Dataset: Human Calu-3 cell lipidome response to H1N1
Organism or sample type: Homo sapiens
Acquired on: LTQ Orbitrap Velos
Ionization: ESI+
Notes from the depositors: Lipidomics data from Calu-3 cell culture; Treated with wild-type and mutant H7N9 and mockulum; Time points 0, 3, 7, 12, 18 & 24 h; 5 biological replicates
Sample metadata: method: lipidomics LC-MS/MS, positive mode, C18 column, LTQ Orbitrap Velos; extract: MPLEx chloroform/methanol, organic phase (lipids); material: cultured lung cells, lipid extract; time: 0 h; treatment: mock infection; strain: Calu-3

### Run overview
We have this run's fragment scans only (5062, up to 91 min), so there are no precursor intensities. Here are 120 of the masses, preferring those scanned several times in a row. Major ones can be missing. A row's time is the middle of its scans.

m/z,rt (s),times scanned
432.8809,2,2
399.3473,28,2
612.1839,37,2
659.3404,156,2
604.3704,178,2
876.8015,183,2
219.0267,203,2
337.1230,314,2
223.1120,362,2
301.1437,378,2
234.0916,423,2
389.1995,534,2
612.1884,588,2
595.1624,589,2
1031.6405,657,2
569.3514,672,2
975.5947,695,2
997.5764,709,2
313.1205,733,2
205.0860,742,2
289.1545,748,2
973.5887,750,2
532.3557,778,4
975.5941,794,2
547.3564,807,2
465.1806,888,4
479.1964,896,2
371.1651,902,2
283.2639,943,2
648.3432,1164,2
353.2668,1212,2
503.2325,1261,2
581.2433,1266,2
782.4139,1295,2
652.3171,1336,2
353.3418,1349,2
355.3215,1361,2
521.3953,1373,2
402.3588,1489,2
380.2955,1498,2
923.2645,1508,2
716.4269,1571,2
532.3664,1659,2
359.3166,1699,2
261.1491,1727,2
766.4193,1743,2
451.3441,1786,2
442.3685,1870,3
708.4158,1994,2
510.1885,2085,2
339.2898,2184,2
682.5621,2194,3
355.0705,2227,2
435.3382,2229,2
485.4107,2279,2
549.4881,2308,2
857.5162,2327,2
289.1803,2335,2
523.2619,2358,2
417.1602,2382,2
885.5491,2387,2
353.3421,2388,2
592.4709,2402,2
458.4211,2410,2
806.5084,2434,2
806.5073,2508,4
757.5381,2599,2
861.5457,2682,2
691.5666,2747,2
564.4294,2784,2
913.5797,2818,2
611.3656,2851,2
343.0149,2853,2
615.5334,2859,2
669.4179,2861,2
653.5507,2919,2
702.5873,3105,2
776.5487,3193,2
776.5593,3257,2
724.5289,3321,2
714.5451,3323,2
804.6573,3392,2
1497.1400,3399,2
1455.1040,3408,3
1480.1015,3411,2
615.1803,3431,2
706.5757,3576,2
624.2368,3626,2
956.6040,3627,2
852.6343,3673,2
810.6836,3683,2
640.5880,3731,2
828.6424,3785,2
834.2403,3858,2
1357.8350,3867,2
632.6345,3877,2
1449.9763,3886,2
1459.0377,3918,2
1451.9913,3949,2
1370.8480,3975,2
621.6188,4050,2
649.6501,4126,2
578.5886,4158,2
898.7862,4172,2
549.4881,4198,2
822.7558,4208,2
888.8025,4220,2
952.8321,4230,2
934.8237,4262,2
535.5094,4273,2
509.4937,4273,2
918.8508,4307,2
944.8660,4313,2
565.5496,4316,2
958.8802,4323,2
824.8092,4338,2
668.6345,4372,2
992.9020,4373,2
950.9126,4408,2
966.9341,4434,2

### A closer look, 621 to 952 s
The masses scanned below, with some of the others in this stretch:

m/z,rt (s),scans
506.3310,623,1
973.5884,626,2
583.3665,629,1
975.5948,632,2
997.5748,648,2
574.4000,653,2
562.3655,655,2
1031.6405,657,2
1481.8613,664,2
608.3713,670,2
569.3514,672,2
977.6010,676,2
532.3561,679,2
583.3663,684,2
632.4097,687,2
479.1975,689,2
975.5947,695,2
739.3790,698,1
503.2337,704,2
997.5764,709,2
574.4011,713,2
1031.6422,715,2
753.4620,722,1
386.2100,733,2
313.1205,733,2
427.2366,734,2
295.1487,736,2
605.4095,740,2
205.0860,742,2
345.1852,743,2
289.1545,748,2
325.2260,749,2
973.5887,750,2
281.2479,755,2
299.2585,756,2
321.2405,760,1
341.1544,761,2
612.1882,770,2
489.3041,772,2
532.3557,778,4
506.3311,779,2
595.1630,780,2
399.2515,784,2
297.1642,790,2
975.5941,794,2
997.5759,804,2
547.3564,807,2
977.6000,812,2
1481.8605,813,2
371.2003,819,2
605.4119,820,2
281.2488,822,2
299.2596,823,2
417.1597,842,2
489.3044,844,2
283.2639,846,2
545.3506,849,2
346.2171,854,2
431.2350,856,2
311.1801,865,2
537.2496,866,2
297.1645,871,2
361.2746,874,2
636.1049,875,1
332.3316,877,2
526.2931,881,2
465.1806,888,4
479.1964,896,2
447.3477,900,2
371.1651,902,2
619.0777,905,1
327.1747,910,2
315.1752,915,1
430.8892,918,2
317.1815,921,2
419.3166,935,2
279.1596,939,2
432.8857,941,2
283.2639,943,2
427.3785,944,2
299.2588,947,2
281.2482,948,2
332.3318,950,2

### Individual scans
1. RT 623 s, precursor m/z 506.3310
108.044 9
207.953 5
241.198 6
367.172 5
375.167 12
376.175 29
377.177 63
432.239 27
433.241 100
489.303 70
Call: Losses from the precursor: NH3 to 489.303. Formula candidates: C29H48NO4S+, score 0.60. If C29H48NO4S+: peaks explained: 489.303 C29H45O4S+, 433.241 C25H37O4S+, 377.177 C21H29O4S+, 241.198 C15H29S+, 108.044 C6H6NO+. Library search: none.

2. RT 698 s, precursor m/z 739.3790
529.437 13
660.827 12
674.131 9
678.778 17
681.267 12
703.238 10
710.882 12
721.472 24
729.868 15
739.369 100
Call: Formula: undetermined. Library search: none.

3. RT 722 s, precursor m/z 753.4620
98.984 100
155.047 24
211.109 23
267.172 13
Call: Formula candidates: C41H71O8P2+, score 0.30; C35H70NaO15+, score 0.22. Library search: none.

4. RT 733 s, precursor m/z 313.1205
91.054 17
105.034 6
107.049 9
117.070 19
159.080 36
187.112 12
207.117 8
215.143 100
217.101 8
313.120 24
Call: Losses from the precursor: H3PO4 to 215.143. Fragments with one fitting formula: 117.070 C9H9+, 107.049 C7H7O+, 91.054 C7H7+. Formula candidates: C15H22O5P+, score 0.40. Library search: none.

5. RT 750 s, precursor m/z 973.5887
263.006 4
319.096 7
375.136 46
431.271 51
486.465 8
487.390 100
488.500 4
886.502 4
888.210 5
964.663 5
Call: Ion formula probably C58H87O8P2+. This scan alone may not settle the call. (p = 0.82).
Peak assignments:
319.096 = C20H15O4+
375.136 = C20H24O5P+
487.390 = C28H56O4P+

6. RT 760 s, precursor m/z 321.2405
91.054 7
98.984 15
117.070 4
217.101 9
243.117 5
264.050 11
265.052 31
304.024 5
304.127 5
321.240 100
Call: Ion formula probably C18H34NaO3+. This ion alone may not settle the call.

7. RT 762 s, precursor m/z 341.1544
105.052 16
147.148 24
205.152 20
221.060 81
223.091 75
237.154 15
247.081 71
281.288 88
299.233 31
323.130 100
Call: Ion formula probably C24H21O2+. This scan alone may not settle the call. Some main peaks are unassigned, so the spectrum may be mixed.

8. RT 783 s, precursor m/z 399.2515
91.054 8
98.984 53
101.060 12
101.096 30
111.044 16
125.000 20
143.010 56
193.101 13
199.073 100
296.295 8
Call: Likely Tri(butoxyethyl)phosphate, CCCCOCCOP(=O)(OCCOCCCC)OCCOCCCC or a close isomer (C18H39O7P, [M+H]+). (p = 0.86).
Structure candidates for C18H39O7P [M+H]+, most likely first:
Tri(butoxyethyl)phosphate, CCCCOCCOP(=O)(OCCOCCCC)OCCOCCCC, p=0.43
other, p=0.57
Peak assignments:
91.054 = C7H7+
98.984 = H4O4P+
101.060 = C5H9O2+
101.096 = C6H13O+
111.044 = C6H7O2+
125.000 = C2H6O4P+
143.010 = C2H8O5P+
199.073 = C6H16O5P+

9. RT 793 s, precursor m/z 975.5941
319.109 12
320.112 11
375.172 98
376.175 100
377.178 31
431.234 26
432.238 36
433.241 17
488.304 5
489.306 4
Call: Ion formula probably C58H87O8P2+. The selected precursor is its M+2 isotope peak.

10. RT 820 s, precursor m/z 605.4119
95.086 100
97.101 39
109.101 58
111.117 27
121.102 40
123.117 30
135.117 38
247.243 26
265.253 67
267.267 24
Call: Fragments with one fitting formula: 135.117 C10H15+, 123.117 C9H15+, 121.102 C9H13+, 111.117 C8H15+, 109.101 C8H13+, 97.101 C7H13+, 95.086 C7H11+. Formula: undetermined. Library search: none.

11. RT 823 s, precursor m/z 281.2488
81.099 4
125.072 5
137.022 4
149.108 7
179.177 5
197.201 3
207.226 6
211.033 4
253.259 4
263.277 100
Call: Composition C18H33O2+; not identified further. This scan alone may not settle the call. Some main peaks are unassigned, so the spectrum may be mixed.

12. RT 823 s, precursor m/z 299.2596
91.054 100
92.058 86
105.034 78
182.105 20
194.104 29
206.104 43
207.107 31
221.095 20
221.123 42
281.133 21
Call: Fragments with one fitting formula: 91.054 C7H7+. Formula: undetermined. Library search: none.

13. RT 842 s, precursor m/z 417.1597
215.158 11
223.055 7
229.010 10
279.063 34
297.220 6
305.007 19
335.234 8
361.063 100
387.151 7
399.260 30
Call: Ion formula probably C19H31O6P2+. This scan alone may not settle the call. Some main peaks are unassigned, so the spectrum may be mixed.

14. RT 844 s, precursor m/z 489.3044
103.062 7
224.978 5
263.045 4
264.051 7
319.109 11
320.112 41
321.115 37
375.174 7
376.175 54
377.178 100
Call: Ion formula probably C29H44O4P+. The selected precursor is its M+2 isotope peak.

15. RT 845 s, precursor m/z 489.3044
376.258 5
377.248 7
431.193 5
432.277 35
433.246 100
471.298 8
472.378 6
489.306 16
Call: Ion formula probably C29H44O4P+. The selected precursor is its M+2 isotope peak.

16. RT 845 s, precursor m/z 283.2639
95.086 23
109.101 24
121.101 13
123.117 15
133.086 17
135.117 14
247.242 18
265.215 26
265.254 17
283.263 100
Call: Ion C18H35O2+, likely [M+H]+ of C18H34O2; structure open. (p = 0.88).
Peak assignments:
95.086 = C7H11+
109.101 = C8H13+
121.101 = C9H13+
123.117 = C9H15+
135.117 = C10H15+
247.242 = C18H31+
265.254 = C18H33O+
283.263 = precursor

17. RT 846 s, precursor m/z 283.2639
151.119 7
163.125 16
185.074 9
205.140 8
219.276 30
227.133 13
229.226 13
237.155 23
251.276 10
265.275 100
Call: Composition C18H35O2+; not identified further. This scan alone may not settle the call.

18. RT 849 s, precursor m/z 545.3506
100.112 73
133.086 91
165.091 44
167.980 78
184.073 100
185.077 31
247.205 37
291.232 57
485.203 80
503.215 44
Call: Fragments with one fitting formula: 133.086 C6H13O3+, 100.112 C6H14N+. Formula: undetermined. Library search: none.

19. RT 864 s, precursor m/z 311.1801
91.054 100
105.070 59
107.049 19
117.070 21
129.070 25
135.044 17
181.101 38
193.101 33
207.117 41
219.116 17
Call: Ion formula probably C24H23+. (p = 0.50).
Peak assignments:
91.054 = C7H7+
105.070 = C8H9+
117.070 = C9H9+
129.070 = C10H9+
181.101 = C14H13+
193.101 = C15H13+
207.117 = C16H15+
219.116 = C17H15+

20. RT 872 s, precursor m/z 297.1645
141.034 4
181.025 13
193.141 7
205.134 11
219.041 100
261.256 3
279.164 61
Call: Composition C23H21+; not identified further. This scan alone may not settle the call. Some main peaks are unassigned, so the spectrum may be mixed.

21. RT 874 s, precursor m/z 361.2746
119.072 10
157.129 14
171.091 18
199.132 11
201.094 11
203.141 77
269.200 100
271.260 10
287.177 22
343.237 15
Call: Ion formula probably C23H37O3+. Some main peaks are unassigned, so the spectrum may be mixed.

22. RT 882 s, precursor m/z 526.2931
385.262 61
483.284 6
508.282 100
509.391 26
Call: Likely the lipid LPE 22:6 (C27H44NO7P, [M+H]+). This scan alone may not settle the call. (p = 0.76).
Peak assignments:
385.262 = C24H35NO3+•
508.282 = C27H43NO6P+

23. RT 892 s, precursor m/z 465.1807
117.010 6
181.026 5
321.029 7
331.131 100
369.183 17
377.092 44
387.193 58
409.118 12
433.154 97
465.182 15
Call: Losses from the precursor: CH4O to 433.154, C4H8 to 409.118. Formula candidates: C20H35O8P2+, score 0.62. Top candidate: [M+H]+ of C20H34O8P2. If C20H35O8P2+: fragments: 433.154 C19H31O7P2+, 409.118 C16H27O8P2+, 377.092 C15H23O7P2+, 369.183 C19H30O5P+, 321.029 C11H15O7P2+, 181.026 C5H10O5P+. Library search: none.

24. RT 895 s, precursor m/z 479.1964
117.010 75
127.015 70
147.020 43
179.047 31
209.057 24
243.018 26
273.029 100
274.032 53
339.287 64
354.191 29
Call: Ion C21H37O8P2+, likely [M+H]+ of C21H36O8P2; structure open. This scan alone may not settle the call. (p = 0.74).
Structure candidates for C21H36O8P2 [M+H]+, most likely first:
COP(=O)(OC)OCC1(CO)COP(Oc2ccc(C(C)(C)C)cc2C(C)(C)C)OC1 (in silico), p=0.10
other, p=0.90
Peak assignments:
127.015 = C2H8O4P+
147.020 = C5H8O3P+
179.047 = C6H12O4P+
209.057 = C7H14O5P+
243.018 = C6H13O6P2+
273.029 = C7H15O7P2+

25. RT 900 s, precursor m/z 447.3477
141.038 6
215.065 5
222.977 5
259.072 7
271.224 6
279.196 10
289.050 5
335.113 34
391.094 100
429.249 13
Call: Ion formula probably C28H47O4+.

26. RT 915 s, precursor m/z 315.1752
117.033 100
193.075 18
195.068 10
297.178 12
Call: Formula candidates: C23H23O+, score 0.54. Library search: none.

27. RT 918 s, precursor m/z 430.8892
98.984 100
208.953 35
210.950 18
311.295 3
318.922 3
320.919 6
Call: Reads as inorganic or metal-containing ion. (p = 0.80)

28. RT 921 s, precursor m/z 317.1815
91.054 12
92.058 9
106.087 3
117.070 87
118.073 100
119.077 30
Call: Fragments with one fitting formula: 117.070 C9H9+, 91.054 C7H7+. Formula: undetermined. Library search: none.

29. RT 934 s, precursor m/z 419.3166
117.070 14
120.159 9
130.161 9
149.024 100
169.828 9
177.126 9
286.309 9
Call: Ion C26H43O4+, likely [M+H]+ of C26H42O4; structure open. (p = 0.74).
Structure candidates for C26H42O4 [M+H]+, most likely first:
Diisononyl phthalate, CC(C)CCCCCCOC(=O)c1ccccc1C(=O)OCCCCCCC(C)C, p=0.21
Octyl decyl phthalate, CCCCCCCCCCOC(=O)c1ccccc1C(=O)OCCCCCCCC, p=0.05
Dinonyl phthalate, CCCCCCCCCOC(=O)c1ccccc1C(=O)OCCCCCCCCC, p=0.03
Di(2-nonyl) phthalate, CCCCCCCC(C)OC(=O)c1ccccc1C(=O)OC(C)CCCCCCC, p=0.03
other, p=0.68
Peak assignments:
117.070 = C9H9+
149.024 = C8H5O3+

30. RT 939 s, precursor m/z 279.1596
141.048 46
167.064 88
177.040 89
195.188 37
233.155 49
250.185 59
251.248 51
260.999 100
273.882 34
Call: Composition C16H23O4+; not identified further. This scan alone may not settle the call.

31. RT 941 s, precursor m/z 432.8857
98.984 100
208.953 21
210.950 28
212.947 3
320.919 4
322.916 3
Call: Reads as inorganic or metal-containing ion. (p = 0.80)

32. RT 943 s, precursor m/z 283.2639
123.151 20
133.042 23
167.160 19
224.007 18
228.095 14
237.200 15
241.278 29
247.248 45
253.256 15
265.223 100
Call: Composition C18H35O2+; not identified further. This scan alone may not settle the call. Some main peaks are unassigned, so the spectrum may be mixed.

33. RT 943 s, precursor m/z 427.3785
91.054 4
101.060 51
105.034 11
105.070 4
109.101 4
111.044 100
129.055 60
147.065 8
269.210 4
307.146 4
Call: Ion C26H51O4+, likely [M+H]+ of C26H50O4; structure open. (p = 0.98).
Structure candidates for C26H50O4 [M+H]+, most likely first:
bis(8-methylnonyl) hexanedioate, CC(C)CCCCCCCOC(=O)CCCCC(=O)OCCCCCCCC(C)C, p=0.21
didecyl hexanedioate, CCCCCCCCCCOC(=O)CCCCC(=O)OCCCCCCCCCC, p=0.08
bis(5-methyl-2-propan-2-ylhexyl) hexanedioate, CC(C)CCC(COC(=O)CCCCC(=O)OCC(CCC(C)C)C(C)C)C(C)C, p=0.03
other, p=0.68
Peak assignments:
91.054 = C7H7+
101.060 = C5H9O2+
105.034 = C7H5O+
105.070 = C8H9+
109.101 = C8H13+
111.044 = C6H7O2+
129.055 = C6H9O3+
147.065 = C6H11O4+

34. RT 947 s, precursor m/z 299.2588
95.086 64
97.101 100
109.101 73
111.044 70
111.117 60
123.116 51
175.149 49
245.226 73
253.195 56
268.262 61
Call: Ion formula probably C18H35O3+. (p = 0.89).
Peak assignments:
95.086 = C7H11+
97.101 = C7H13+
109.101 = C8H13+
111.044 = C6H7O2+
111.117 = C8H15+
123.116 = C9H15+
245.226 = C18H29+

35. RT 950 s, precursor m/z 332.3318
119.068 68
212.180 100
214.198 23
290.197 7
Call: Ion formula probably C23H42N+.

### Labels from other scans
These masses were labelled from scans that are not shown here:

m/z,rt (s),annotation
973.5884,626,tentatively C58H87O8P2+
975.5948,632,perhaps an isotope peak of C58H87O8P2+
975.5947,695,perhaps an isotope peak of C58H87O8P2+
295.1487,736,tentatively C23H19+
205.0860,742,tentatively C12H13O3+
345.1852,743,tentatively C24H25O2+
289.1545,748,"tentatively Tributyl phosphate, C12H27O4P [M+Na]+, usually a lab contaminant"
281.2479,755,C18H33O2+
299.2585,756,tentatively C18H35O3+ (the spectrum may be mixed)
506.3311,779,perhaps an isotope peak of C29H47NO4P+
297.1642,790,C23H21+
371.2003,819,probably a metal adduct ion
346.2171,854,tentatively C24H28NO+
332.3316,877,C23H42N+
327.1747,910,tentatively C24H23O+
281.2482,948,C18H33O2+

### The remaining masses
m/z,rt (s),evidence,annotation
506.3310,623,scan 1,unlabelled
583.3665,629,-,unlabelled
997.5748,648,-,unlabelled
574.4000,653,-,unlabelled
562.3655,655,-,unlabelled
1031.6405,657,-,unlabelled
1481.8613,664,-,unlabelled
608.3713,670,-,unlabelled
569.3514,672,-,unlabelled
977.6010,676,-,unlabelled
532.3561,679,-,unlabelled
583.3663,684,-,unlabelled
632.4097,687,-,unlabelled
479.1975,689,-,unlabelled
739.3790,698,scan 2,unlabelled
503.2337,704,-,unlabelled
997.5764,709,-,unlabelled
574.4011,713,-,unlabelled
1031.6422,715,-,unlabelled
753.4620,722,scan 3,unlabelled
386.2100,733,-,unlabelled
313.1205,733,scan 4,unlabelled
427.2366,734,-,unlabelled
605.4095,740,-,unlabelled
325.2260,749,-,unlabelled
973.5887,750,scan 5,tentatively C58H87O8P2+
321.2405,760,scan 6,tentatively C18H34NaO3+
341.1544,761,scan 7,tentatively C24H21O2+ (the spectrum may be mixed)
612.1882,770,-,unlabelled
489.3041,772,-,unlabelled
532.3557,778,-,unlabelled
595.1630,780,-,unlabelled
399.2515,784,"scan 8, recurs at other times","likely Tri(butoxyethyl)phosphate or an isomer, C18H39O7P [M+H]+, usually a lab contaminant (perhaps background, or a peak's tail)"
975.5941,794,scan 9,perhaps an isotope peak of C58H87O8P2+
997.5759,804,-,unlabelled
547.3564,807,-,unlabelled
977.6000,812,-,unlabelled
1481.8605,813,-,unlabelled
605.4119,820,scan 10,unlabelled
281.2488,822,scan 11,probably C18H33O2+ (the spectrum may be mixed)
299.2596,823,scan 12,unlabelled
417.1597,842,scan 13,tentatively C19H31O6P2+ (the spectrum may be mixed)
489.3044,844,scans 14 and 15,perhaps an isotope peak of C29H44O4P+
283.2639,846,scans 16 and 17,probably C18H34O2 [M+H]+
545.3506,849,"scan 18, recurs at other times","unlabelled (perhaps background, or a peak's tail)"
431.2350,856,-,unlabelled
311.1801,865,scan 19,tentatively C24H23+
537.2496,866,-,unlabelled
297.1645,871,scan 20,probably C23H21+ (the spectrum may be mixed)
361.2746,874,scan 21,tentatively C23H37O3+ (the spectrum may be mixed)
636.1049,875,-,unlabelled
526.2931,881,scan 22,"likely LPE 22:6, C27H44NO7P [M+H]+"
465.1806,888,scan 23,unlabelled
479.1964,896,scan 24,probably C21H36O8P2 [M+H]+
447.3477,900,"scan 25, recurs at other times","tentatively C28H47O4+ (perhaps background, or a peak's tail)"
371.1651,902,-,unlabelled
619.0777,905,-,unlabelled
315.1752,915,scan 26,unlabelled
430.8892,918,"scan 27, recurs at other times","probably an inorganic or metal-containing ion (perhaps background, or a peak's tail)"
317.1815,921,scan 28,unlabelled
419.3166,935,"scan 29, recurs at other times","probably C26H42O4 [M+H]+ (perhaps background, or a peak's tail)"
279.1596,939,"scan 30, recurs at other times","probably C16H23O4+ (perhaps background, or a peak's tail)"
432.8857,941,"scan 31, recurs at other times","probably an inorganic or metal-containing ion (perhaps background, or a peak's tail)"
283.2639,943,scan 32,probably C18H35O2+ (the spectrum may be mixed)
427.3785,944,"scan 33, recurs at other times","probably C26H50O4 [M+H]+ (perhaps background, or a peak's tail)"
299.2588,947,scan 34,tentatively C18H35O3+
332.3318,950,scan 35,tentatively C23H42N+